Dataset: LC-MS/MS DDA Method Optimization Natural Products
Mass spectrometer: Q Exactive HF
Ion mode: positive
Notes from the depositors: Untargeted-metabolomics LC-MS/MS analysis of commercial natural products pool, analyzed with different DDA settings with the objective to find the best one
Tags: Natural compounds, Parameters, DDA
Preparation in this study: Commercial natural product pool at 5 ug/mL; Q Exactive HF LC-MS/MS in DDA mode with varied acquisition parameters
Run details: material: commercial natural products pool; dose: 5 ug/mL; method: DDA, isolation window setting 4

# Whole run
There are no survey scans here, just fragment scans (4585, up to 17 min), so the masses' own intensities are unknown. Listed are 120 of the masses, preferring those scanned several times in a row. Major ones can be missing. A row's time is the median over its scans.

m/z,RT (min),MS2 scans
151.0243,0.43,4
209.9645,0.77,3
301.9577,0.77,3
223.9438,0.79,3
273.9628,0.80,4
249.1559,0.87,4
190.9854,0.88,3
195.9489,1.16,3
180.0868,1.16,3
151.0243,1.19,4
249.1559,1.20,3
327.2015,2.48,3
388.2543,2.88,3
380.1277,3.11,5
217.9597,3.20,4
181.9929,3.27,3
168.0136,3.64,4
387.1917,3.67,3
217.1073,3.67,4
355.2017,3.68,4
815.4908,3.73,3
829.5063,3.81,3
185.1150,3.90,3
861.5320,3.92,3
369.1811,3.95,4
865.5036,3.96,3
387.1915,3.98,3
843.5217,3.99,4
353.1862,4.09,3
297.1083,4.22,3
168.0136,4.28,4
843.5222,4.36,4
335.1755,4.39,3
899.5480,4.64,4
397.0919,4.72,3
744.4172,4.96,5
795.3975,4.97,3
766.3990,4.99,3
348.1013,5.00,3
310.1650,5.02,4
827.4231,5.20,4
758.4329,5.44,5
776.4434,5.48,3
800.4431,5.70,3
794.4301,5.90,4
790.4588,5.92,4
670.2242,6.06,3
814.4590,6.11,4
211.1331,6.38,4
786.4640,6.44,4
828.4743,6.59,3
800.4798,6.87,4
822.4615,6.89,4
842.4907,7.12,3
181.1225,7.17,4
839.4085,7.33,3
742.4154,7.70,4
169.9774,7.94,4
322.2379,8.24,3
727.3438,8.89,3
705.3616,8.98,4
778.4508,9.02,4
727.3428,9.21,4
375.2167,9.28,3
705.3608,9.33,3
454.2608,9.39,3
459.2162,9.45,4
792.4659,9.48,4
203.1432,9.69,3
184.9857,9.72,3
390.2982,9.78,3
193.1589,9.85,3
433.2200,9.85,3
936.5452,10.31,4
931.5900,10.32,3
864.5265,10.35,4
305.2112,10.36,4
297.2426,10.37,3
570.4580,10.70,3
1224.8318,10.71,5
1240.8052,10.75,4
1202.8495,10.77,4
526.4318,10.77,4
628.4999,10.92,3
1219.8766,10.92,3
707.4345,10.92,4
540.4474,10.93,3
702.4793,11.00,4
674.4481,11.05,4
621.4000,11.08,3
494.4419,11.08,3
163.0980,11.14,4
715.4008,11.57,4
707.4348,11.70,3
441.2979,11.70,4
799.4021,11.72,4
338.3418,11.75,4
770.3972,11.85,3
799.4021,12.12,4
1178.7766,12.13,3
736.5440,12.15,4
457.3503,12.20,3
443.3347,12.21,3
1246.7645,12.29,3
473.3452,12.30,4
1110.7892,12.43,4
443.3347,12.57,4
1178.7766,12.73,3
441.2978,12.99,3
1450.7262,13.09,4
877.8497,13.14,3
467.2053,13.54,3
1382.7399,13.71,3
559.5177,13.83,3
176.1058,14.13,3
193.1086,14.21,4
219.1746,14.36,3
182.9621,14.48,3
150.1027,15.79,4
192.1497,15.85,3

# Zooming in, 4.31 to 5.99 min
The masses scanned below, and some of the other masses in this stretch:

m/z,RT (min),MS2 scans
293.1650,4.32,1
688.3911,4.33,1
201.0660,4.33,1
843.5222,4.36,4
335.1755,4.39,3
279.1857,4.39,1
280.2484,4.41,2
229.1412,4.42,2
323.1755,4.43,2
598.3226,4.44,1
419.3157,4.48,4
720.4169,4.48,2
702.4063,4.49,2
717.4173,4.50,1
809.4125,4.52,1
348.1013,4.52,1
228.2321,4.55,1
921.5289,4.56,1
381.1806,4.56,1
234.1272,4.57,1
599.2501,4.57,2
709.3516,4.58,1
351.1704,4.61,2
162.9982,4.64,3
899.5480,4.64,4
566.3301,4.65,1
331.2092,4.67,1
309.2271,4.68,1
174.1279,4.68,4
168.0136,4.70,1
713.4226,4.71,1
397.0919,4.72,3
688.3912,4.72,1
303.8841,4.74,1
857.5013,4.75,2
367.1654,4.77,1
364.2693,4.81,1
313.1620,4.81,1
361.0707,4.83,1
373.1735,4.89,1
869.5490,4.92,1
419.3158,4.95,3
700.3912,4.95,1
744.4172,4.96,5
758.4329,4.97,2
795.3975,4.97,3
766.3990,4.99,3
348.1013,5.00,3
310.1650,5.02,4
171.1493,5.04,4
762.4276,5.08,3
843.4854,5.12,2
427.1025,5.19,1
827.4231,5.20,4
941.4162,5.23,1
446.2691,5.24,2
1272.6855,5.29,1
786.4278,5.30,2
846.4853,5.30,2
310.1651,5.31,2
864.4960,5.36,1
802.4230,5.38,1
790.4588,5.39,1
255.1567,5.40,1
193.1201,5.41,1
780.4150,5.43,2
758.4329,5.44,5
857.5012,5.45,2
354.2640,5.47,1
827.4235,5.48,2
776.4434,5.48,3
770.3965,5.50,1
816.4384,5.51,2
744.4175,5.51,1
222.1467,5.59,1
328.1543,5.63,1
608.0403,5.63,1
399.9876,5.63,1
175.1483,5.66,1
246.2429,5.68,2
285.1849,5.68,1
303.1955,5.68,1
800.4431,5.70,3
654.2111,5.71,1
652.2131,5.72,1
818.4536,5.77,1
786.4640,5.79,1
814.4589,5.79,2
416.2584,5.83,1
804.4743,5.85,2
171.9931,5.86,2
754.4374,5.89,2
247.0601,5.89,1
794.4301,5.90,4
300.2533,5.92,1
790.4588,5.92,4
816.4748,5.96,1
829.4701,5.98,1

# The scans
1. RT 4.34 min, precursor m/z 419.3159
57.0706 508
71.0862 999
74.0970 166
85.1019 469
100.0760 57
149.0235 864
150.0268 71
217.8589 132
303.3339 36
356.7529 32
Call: C26H43O4+; most likely C26H42O4 as [M+H]+. No structure assigned. Class: Benzene and substituted derivatives.
Peak assignments:
- 149.0235: C8H5O3+
- 85.1019: C6H13+
- 71.0862: C5H11+
- 57.0706: C4H9+

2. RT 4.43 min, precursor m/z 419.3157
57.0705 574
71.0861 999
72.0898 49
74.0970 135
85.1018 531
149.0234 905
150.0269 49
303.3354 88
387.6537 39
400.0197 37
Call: C26H43O4+; most likely C26H42O4 as [M+H]+. No structure assigned. Class: Benzene and substituted derivatives.
Peak assignments:
- 149.0234: C8H5O3+
- 85.1018: C6H13+
- 71.0861: C5H11+
- 57.0705: C4H9+

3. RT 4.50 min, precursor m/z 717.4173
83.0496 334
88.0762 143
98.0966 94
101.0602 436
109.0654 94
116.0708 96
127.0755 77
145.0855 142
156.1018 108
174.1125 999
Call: C35H61N2O13+; most likely C35H57NO13 as [M+NH4]+. No structure assigned. Class: Organooxygen compounds.
Peak assignments:
- 174.1125: C8H16NO3+
- 156.1018: C8H14NO2+
- 145.0855: C7H13O3+
- 127.0755: C7H11O2+
- 116.0708: C5H10NO2+
- 109.0654: C7H9O+
- 101.0602: C5H9O2+
- 98.0966: C6H12N+
- 88.0762: C4H10NO+
- 83.0496: C5H7O+

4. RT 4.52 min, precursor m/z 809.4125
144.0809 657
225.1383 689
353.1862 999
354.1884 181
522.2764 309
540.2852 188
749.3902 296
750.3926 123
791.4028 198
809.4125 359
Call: C46H57N4O9+; most likely C46H56N4O9 as [M+H]+. No structure assigned.
Peak assignments:
- 809.4125: C46H57N4O9+ (precursor)
- 791.4028: C46H55N4O8+ loss of H2O
- 749.3902: C44H53N4O7+ loss of C2H4O2
- 540.2852: C33H38N3O4+
- 522.2764: C33H36N3O3+
- 353.1862: C21H25N2O3+
- 225.1383: C15H17N2+
- 144.0809: C10H10N+
Chance of each structure for C46H56N4O9 [M+H]+:
- Leurosine, CCC12CN3CCc4c([nH]c5ccccc45)C(C(=O)OC)(c4cc5c(cc4OC)N(C)C4C(O)(C(=O)OC)C(OC(C)=O)C6(CC)C=CCN7CCC54C76)CC(C3)C1O2, p=0.19
- C=CC1(O)CC2CN(CCc3c([nH]c4ccccc34)C(C(=O)OC)(c3cc4c(cc3OC)N(C)C3C(O)(C(=O)OC)C(OC(C)=O)C5(CC)C=CCN6CCC43C65)C2)C1, p=0.05
- CCC1(O)CC2CC(C(=O)OC)(c3cc4c(cc3OC)N(C)C3C(O)(C(=O)OC)C(OC(C)=O)C5(CC)C=CCN6CCC43C65)n3c4c(c5ccccc53)CCN(C1)C42, p=0.04
- Catharanthamine, CCC12CC3CN(CCc4c([nH]c5ccccc45)C(C(=O)OC)(c4cc5c(cc4OC)N(C)C4C(O)(C(=O)OC)C(OC(C)=O)C6(CC)C=CCN7CCC54C76)C3O1)C2, p=0.03
- not listed, p=0.69

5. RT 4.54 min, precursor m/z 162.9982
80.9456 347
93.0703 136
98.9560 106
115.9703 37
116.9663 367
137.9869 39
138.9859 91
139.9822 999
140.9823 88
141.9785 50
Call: Likely inorganic or metal-containing ion.

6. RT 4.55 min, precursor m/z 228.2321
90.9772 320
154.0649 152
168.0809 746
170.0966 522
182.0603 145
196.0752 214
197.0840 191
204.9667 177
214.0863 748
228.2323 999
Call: Tentative composition C14H30NO+. This spectrum alone may not be enough to confirm it. Some main peaks are unassigned, so the spectrum may be mixed.

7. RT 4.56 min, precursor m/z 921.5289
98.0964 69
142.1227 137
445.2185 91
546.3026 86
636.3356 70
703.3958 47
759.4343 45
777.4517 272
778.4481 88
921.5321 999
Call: Tentatively Spiramycin III, CCC(=O)OC1CC(=O)OC(C)CC=CC=CC(OC2CCC(N(C)C)C(C)O2)C(C)CC(CC=O)C(OC2OC(C)C(OC3CC(C)(O)C(O)C(C)O3)C(N(C)C)C2O)C1OC or a related isomer (C46H78N2O15, [M+Na]+).
Peak assignments:
- 921.5321: C46H78N2NaO15+ (precursor)
- 777.4517: C39H66N2NaO12+
- 636.3356: C31H51NNaO11+
- 445.2185: C20H33N2O9+
- 142.1227: C8H16NO+
- 98.0964: C6H12N+
Chance of each structure for C46H78N2O15 [M+Na]+:
- Spiramycin III, CCC(=O)OC1CC(=O)OC(C)CC=CC=CC(OC2CCC(N(C)C)C(C)O2)C(C)CC(CC=O)C(OC2OC(C)C(OC3CC(C)(O)C(O)C(C)O3)C(N(C)C)C2O)C1OC, p=0.25
- CCC(=O)OC1CC(=O)OC(C)CC=CC=CC(OC2CCC(N(C)C)C(C)O2)C(C)CC(OC=O)C(OC2OC(C)C(OC3CC(C)(O)C(O)C(C)O3)C(N(C)C)C2O)C1CC, p=0.03
- not listed, p=0.72

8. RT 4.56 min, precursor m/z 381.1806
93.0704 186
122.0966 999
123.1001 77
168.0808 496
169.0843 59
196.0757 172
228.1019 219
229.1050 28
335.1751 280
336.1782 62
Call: C22H25N2O4+; most likely C22H24N2O4 as [M+H]+. No structure assigned.
Peak assignments:
- 335.1751: C21H23N2O2+ loss of CH2O2
- 228.1019: C14H14NO2+
- 196.0757: C13H10NO+
- 168.0808: C12H10N+
- 122.0966: C8H12N+
- 93.0704: C7H9+

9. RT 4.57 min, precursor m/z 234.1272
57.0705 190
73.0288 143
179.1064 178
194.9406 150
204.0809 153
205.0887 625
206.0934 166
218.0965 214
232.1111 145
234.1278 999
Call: Tentative composition C17H16N+.

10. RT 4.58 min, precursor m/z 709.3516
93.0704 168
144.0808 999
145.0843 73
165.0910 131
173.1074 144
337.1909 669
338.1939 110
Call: Small ions: 173.1074 C11H13N2+, 144.0808 C10H10N+, 93.0704 C7H9+.

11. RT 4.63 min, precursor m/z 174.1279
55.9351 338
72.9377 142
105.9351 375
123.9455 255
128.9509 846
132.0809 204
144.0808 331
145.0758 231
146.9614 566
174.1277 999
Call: Tentative composition C12H16N+. Some main peaks are unassigned, so the spectrum may be mixed.

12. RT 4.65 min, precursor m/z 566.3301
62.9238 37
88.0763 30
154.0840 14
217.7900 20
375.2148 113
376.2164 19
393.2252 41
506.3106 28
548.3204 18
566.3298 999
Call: C28H49NNaO9+; most likely C28H49NO9 as [M+Na]+. No structure assigned.
Peak assignments:
- 566.3298: C28H49NNaO9+ (precursor)
- 548.3204: C28H47NNaO8+ loss of H2O
- 506.3106: C26H45NNaO7+ loss of C2H4O2
- 393.2252: C20H34NaO6+
- 375.2148: C20H32NaO5+
- 154.0840: C6H13NNaO2+
- 88.0763: C4H10NO+

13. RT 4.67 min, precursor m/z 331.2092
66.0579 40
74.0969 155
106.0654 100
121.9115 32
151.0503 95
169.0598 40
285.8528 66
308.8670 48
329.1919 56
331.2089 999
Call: Small ions: 106.0654 C7H8N+, 74.0969 C4H12N+.

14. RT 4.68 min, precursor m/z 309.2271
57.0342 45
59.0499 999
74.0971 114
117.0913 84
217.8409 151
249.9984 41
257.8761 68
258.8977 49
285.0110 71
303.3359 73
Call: Tentative composition C15H33O6+. This spectrum alone may not be enough to confirm it.
Peak assignments:
- 117.0913: C6H13O2+
- 59.0499: C3H7O+
- 57.0342: C3H5O+

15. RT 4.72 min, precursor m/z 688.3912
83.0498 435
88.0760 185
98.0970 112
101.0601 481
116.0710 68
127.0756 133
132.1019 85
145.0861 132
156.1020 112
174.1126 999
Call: C34H58NO13+; most likely C34H57NO13 as [M+H]+. No structure assigned. Class: Organooxygen compounds.
Peak assignments:
- 174.1126: C8H16NO3+
- 156.1020: C8H14NO2+
- 145.0861: C7H13O3+
- 132.1019: C6H14NO2+
- 127.0756: C7H11O2+
- 116.0710: C5H10NO2+
- 101.0601: C5H9O2+
- 98.0970: C6H12N+
- 88.0760: C4H10NO+
- 83.0498: C5H7O+

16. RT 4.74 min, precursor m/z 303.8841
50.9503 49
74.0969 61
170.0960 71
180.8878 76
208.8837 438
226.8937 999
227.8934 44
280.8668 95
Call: Likely inorganic or metal-containing ion.

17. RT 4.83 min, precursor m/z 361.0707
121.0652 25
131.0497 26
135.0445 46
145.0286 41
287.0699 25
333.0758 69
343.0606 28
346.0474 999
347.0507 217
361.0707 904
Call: Composition C21H13O6+; not identified further. Possibly formed in the source.
Peak assignments:
- 361.0707: C21H13O6+ (precursor)
- 333.0758: C20H13O5+ loss of CO
- 145.0286: C9H5O2+

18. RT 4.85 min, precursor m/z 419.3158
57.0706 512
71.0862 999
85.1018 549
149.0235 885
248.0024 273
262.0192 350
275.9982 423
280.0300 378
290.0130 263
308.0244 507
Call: C26H43O4+; most likely C26H42O4 as [M+H]+. No structure assigned. Class: Benzene and substituted derivatives.
Peak assignments:
- 149.0235: C8H5O3+
- 85.1018: C6H13+
- 71.0862: C5H11+
- 57.0706: C4H9+
Chance of each structure for C26H42O4 [M+H]+:
- Maxacalcitol, C=C1C(=CC=C2CCCC3(C)C2CCC3C(C)OCCC(C)(C)O)CC(O)CC1O, p=0.26
- Octyl decyl phthalate, CCCCCCCCCCOC(=O)c1ccccc1C(=O)OCCCCCCCC, p=0.10
- Diisononyl phthalate, CC(C)CCCCCCOC(=O)c1ccccc1C(=O)OCCCCCCC(C)C, p=0.08
- not listed, p=0.56

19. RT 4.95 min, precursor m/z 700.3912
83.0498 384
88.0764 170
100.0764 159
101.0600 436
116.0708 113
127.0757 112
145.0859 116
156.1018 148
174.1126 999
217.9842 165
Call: C35H58NO13+; most likely C35H57NO13 as [M+H]+. No structure assigned. Class: Organooxygen compounds.
Peak assignments:
- 174.1126: C8H16NO3+
- 156.1018: C8H14NO2+
- 145.0859: C7H13O3+
- 127.0757: C7H11O2+
- 116.0708: C5H10NO2+
- 101.0600: C5H9O2+
- 100.0764: C5H10NO+
- 88.0764: C4H10NO+
- 83.0498: C5H7O+

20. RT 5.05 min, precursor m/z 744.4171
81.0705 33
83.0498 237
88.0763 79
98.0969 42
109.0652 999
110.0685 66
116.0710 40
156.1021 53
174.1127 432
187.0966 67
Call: [M+H]+ of C37H61NO14; best candidate, uncertain: Leucomycin A9, COC1C(O)CC(=O)OC(C)CC=CC=CC(O)C(C)CC(CC=O)C1OC1OC(C)C(OC2CC(C)(O)C(OC(C)=O)C(C)O2)C(N(C)C)C1O. Class: Organooxygen compounds.
Peak assignments:
- 187.0966: C9H15O4+
- 174.1127: C8H16NO3+
- 156.1021: C8H14NO2+
- 109.0652: C7H9O+
- 98.0969: C6H12N+
- 88.0763: C4H10NO+
- 83.0498: C5H7O+
Chance of each structure for C37H61NO14 [M+H]+:
- Leucomycin A9, COC1C(O)CC(=O)OC(C)CC=CC=CC(O)C(C)CC(CC=O)C1OC1OC(C)C(OC2CC(C)(O)C(OC(C)=O)C(C)O2)C(N(C)C)C1O, p=0.69
- COC1C(OC(C)=O)CC(=O)OC(C)CC=CC=CC(O)C(C)CC(CC=O)C1OC1OC(C)C(OC2CC(C)(O)C(O)C(C)O2)C(N(C)C)C1O, p=0.04
- not listed, p=0.27

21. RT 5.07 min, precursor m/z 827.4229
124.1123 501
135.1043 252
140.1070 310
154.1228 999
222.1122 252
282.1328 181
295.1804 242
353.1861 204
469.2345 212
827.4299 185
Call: C46H59N4O10+; most likely C46H58N4O10 as [M+H]+. No structure assigned.
Peak assignments:
- 827.4299: C46H59N4O10+ (precursor)
- 469.2345: C26H33N2O6+
- 353.1861: C21H25N2O3+
- 295.1804: C19H23N2O+
- 282.1328: C12H18N4O4+•
- 222.1122: C12H16NO3+
- 154.1228: C9H16NO+
- 140.1070: C8H14NO+
- 135.1043: C9H13N+•
- 124.1123: C8H14N+
Chance of each structure for C46H58N4O10 [M+H]+:
- CCC1(O)CC2CN(CCc3c([nH]c4ccccc34)C(C(=O)OC)(c3cc4c(cc3OC)N(C)C3C(O)(C(=O)OC)C(OC(C)=O)C5(CC)C=CC[N+]6([O-])CCC43C56)C2)C1, p=0.10
- CCC1(O)CC2CC(C(=O)OC)(c3cc4c(cc3OC)N(C)C3C(O)(C(=O)OC)C(OC(C)=O)C5(CC)C=CCN6CCC43C65)c3[nH]c4ccccc4c3CC[N+]([O-])(C2)C1, p=0.07
- CCC1(O)CC2CN(CCc3c([nH]c4ccccc34)C(C(=O)OC)(c3cc4c(cc3OC)N(C)C3C(O)(C(=O)OC)C(OC(=O)CO)C5(CC)C=CCN6CCC43C65)C2)C1, p=0.07
- not listed, p=0.76

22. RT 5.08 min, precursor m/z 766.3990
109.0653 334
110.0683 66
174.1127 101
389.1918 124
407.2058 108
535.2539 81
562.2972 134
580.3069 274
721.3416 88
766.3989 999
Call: Appears at about the same time as scan 20, and together they fit one molecule, C37H61NO14, as [M+H]+ there and [M+Na]+ here. Tentatively Leucomycin A9, COC1C(O)CC(=O)OC(C)CC=CC=CC(O)C(C)CC(CC=O)C1OC1OC(C)C(OC2CC(C)(O)C(OC(C)=O)C(C)O2)C(N(C)C)C1O or a related isomer (C37H61NO14, [M+Na]+). Class: Organooxygen compounds.
Peak assignments:
- 766.3989: C37H61NNaO14+ (precursor)
- 721.3416: C35H54NaO14+ loss of C2H7N
- 535.2539: C28H39O10+
- 407.2058: C20H32NaO7+
- 389.1918: C29H25O+
- 174.1127: C8H16NO3+
- 109.0653: C7H9O+
Chance of each structure for C37H61NO14 [M+Na]+:
- Leucomycin A9, COC1C(O)CC(=O)OC(C)CC=CC=CC(O)C(C)CC(CC=O)C1OC1OC(C)C(OC2CC(C)(O)C(OC(C)=O)C(C)O2)C(N(C)C)C1O, p=0.21
- COC1C(O)CC(=O)OC(C)CC=CC=CC(O)C(C)CC(CC=O)C1OC1OC(C)C(OC2CC(C)(OC(C)=O)C(O)C(C)O2)C(N(C)C)C1O, p=0.03
- not listed, p=0.76

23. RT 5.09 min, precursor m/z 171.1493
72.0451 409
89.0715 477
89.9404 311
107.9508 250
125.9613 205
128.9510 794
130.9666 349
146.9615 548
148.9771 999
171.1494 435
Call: C9H19N2O+; most likely C9H18N2O as [M+H]+. No structure assigned. Some main peaks are unassigned, so the spectrum may be mixed.

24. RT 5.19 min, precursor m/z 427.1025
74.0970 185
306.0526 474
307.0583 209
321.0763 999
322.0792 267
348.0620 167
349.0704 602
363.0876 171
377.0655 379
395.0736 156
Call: C22H19O9+; most likely C22H18O9 as [M+H]+. No structure assigned.
Peak assignments:
- 377.0655: C21H13O7+
- 363.0876: C21H15O6+ loss of CH2O2 + H2O
- 349.0704: C20H13O6+ loss of C2H6O3
- 321.0763: C19H13O5+
- 306.0526: C18H10O5+•

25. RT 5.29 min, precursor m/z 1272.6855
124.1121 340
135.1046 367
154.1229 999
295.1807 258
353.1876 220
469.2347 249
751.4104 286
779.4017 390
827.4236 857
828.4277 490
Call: Small ions: 154.1229 C9H16NO+, 124.1121 C8H14N+.

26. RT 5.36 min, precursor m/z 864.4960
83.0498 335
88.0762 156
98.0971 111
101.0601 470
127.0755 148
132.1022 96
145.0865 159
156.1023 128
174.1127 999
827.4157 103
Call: C42H74NO17+; most likely C42H73NO17 as [M+H]+. No structure assigned.
Peak assignments:
- 174.1127: C8H16NO3+
- 156.1023: C8H14NO2+
- 145.0865: C7H13O3+
- 132.1022: C6H14NO2+
- 127.0755: C7H11O2+
- 101.0601: C5H9O2+
- 98.0971: C6H12N+
- 88.0762: C4H10NO+
- 83.0498: C5H7O+

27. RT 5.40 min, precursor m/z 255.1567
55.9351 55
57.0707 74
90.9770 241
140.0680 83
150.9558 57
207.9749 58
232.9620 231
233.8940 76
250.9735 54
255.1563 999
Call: No confident match or formula.

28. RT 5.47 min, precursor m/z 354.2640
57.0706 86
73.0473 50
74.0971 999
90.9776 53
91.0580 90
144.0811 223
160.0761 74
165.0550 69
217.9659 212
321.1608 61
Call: Composition C20H36NO4+; not identified further.
Peak assignments:
- 165.0550: C9H9O3+
- 160.0761: C10H10NO+
- 57.0706: C4H9+

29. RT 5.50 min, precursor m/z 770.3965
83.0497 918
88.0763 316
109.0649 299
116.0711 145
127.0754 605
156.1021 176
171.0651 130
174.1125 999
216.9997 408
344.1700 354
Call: Tentative composition C38H60NO15+.
Peak assignments:
- 344.1700: C16H26NO7+
- 174.1125: C8H16NO3+
- 171.0651: C8H11O4+
- 156.1021: C8H14NO2+
- 127.0754: C7H11O2+
- 109.0649: C7H9O+
- 83.0497: C5H7O+

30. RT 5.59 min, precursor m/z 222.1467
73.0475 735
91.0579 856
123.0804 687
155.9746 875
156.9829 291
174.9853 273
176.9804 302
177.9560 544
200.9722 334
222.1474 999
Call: Unknown.

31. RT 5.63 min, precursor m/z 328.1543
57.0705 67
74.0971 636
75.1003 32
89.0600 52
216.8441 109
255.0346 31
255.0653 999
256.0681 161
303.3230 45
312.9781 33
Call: Composition C19H22NO4+; not identified further.
Peak assignments:
- 255.0653: C15H11O4+ loss of C4H11N
- 57.0705: C4H9+

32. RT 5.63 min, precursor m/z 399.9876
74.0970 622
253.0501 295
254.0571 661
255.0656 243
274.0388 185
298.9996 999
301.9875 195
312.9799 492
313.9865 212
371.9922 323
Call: Neutral losses: CO to 371.9922, C3H2O3 to 313.9865.

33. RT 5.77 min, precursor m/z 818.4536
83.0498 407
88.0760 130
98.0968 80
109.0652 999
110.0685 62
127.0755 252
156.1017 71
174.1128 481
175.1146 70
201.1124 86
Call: C40H68NO16+; most likely C40H67NO16 as [M+H]+. No structure assigned.
Peak assignments:
- 201.1124: C10H17O4+
- 174.1128: C8H16NO3+
- 156.1017: C8H14NO2+
- 127.0755: C7H11O2+
- 109.0652: C7H9O+
- 98.0968: C6H12N+
- 88.0760: C4H10NO+
- 83.0498: C5H7O+

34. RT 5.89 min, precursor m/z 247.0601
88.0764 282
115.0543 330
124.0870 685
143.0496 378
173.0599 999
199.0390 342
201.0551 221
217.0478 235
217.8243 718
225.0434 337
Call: Tentative composition C13H11O5+.

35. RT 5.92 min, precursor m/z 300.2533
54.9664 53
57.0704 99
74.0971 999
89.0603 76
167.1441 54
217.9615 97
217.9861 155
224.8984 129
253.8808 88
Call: Composition C17H34NO3+; not identified further.
Peak assignments:
- 167.1441: C11H19O+
- 74.0971: C4H12N+
- 57.0704: C4H9+

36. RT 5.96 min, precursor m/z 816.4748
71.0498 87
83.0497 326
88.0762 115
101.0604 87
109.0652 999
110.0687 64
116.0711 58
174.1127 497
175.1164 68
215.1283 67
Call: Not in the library, but it fragments like midecamycin (CCC(=O)OC1CC(=O)OC(C)CC=CC=CC(O)C(C)CC(CC=O)C(OC2OC(C)C(OC3CC(C)(O)C(OC(=O)CC)C(C)O3)C(N(C)C)C2O)C1OC) offset by +2.0157 = +H2. So [M+H]+ of C41H69NO15. Probably two more hydrogens (a reduced form); the site is not known. The link is tentative.
Peak assignments:
- 174.1127: C8H16NO3+
- 116.0711: C5H10NO2+
- 109.0652: C7H9O+
- 88.0762: C4H10NO+
- 83.0497: C5H7O+

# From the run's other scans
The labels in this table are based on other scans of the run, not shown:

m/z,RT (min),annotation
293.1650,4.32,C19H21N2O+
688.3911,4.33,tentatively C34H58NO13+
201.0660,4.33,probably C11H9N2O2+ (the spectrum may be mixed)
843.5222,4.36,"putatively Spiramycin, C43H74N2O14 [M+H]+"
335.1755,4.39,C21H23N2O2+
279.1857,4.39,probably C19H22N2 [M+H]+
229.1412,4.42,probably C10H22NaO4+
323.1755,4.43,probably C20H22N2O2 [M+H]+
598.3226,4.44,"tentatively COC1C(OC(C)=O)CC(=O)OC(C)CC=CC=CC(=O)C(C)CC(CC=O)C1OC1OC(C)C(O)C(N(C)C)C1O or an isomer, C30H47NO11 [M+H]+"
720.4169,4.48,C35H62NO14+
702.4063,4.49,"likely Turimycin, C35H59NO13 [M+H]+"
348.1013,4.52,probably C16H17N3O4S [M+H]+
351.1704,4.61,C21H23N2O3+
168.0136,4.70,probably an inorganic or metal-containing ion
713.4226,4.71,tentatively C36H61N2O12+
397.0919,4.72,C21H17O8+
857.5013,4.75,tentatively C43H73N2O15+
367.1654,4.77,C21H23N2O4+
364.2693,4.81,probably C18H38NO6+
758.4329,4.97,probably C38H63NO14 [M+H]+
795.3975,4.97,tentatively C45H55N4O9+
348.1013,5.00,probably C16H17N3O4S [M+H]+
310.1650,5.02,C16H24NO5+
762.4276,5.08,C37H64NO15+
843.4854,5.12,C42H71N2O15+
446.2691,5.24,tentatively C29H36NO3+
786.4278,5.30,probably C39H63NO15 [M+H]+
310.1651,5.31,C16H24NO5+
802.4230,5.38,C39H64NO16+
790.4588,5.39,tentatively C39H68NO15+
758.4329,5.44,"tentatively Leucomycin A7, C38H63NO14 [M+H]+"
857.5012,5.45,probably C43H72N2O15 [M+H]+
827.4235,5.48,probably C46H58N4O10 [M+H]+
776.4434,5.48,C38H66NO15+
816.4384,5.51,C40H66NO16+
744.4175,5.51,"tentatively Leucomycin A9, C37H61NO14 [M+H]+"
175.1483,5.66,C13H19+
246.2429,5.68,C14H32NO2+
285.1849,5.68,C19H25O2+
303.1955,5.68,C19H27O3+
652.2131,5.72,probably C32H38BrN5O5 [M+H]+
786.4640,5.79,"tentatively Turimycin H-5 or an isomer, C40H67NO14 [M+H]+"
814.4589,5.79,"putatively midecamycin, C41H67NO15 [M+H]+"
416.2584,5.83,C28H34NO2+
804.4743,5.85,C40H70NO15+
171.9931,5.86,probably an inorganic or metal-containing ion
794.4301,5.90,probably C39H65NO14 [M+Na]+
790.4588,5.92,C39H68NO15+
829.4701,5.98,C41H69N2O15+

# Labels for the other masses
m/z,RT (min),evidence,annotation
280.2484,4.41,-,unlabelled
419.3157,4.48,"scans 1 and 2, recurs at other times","probably C26H42O4 [M+H]+ (perhaps background, or a peak's tail)"
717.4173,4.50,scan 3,probably C35H57NO13 [M+NH4]+
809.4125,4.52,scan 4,probably C46H56N4O9 [M+H]+
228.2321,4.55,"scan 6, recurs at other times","tentatively C14H30NO+ (the spectrum may be mixed) (perhaps background, or a peak's tail)"
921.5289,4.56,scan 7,"tentatively Spiramycin III or an isomer, C46H78N2O15 [M+Na]+"
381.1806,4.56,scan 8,probably C22H24N2O4 [M+H]+
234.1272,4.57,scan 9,tentatively C17H16N+
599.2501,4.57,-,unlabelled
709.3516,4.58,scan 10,unlabelled
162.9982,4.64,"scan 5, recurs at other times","probably an inorganic or metal-containing ion (perhaps background, or a peak's tail)"
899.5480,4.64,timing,probably [M+H]+ of the molecule that gives 921.5289 (tentatively Spiramycin III or an isomer)
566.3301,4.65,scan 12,probably C28H49NO9 [M+Na]+
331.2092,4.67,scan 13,unlabelled
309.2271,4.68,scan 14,tentatively C15H33O6+
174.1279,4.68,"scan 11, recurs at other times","tentatively C12H16N+ (the spectrum may be mixed) (perhaps background, or a peak's tail)"
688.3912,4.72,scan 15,probably C34H57NO13 [M+H]+
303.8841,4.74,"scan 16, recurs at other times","probably an inorganic or metal-containing ion (perhaps background, or a peak's tail)"
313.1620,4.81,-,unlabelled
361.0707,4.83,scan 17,C21H13O6+
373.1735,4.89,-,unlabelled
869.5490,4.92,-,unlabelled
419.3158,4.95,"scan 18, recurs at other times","probably C26H42O4 [M+H]+ (perhaps background, or a peak's tail)"
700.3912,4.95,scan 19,probably C35H57NO13 [M+H]+
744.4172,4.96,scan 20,"tentatively Leucomycin A9, C37H61NO14 [M+H]+"
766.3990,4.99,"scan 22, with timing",probably [M+Na]+ of the molecule that gives 744.4172 (tentatively Leucomycin A9)
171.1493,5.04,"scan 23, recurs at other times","probably C9H18N2O [M+H]+ (the spectrum may be mixed) (perhaps background, or a peak's tail)"
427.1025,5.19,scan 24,probably C22H18O9 [M+H]+
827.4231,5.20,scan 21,probably C46H58N4O10 [M+H]+
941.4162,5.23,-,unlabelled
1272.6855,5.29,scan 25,unlabelled
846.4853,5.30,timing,probably [M+H-H2O]+ of the molecule that gives 864.4960 (C42H73NO17)
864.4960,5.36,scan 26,probably C42H73NO17 [M+H]+
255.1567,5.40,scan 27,unlabelled
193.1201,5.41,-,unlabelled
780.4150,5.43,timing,probably [M+Na]+ of the molecule that gives 758.4329 (tentatively Leucomycin A7)
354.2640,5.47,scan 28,C20H36NO4+
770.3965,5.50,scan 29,tentatively C38H60NO15+
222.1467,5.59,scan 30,unlabelled
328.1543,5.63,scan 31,C19H22NO4+
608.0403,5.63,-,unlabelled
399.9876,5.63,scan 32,unlabelled
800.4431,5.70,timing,probably [M+H-H2O]+ of the molecule that gives 818.4536 (C40H67NO16)
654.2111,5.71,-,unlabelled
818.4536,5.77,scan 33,probably C40H67NO16 [M+H]+
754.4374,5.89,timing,probably [M+H-H2O]+ of the molecule that gives 794.4301 (C39H65NO14)
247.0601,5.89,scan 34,tentatively C13H11O5+
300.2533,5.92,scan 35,C17H34NO3+
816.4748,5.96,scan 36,probably C41H69NO15 [M+H]+

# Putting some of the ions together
- At 4.56 min, 2 masses probably come from one molecule, tentatively Spiramycin III or an isomer (C46H78N2O15): 921.5289 [M+Na]+ and 899.5480 [M+H]+.
- At 4.96 min, 2 masses probably come from one molecule, tentatively Leucomycin A9 (C37H61NO14): 744.4172 [M+H]+ and 766.3990 [M+Na]+.
- At 5.36 min, 2 masses probably come from one molecule, C42H73NO17: 864.4960 [M+H]+ and 846.4853 [M+H-H2O]+.
- At 5.44 min, 2 masses probably come from one molecule, tentatively Leucomycin A7 (C38H63NO14): 758.4329 [M+H]+ and 780.4150 [M+Na]+.
- At 5.77 min, 2 masses probably come from one molecule, C40H67NO16: 818.4536 [M+H]+ and 800.4431 [M+H-H2O]+.
- At 5.90 min, 2 masses probably come from one molecule, C39H65NO14: 794.4301 [M+Na]+ and 754.4374 [M+H-H2O]+.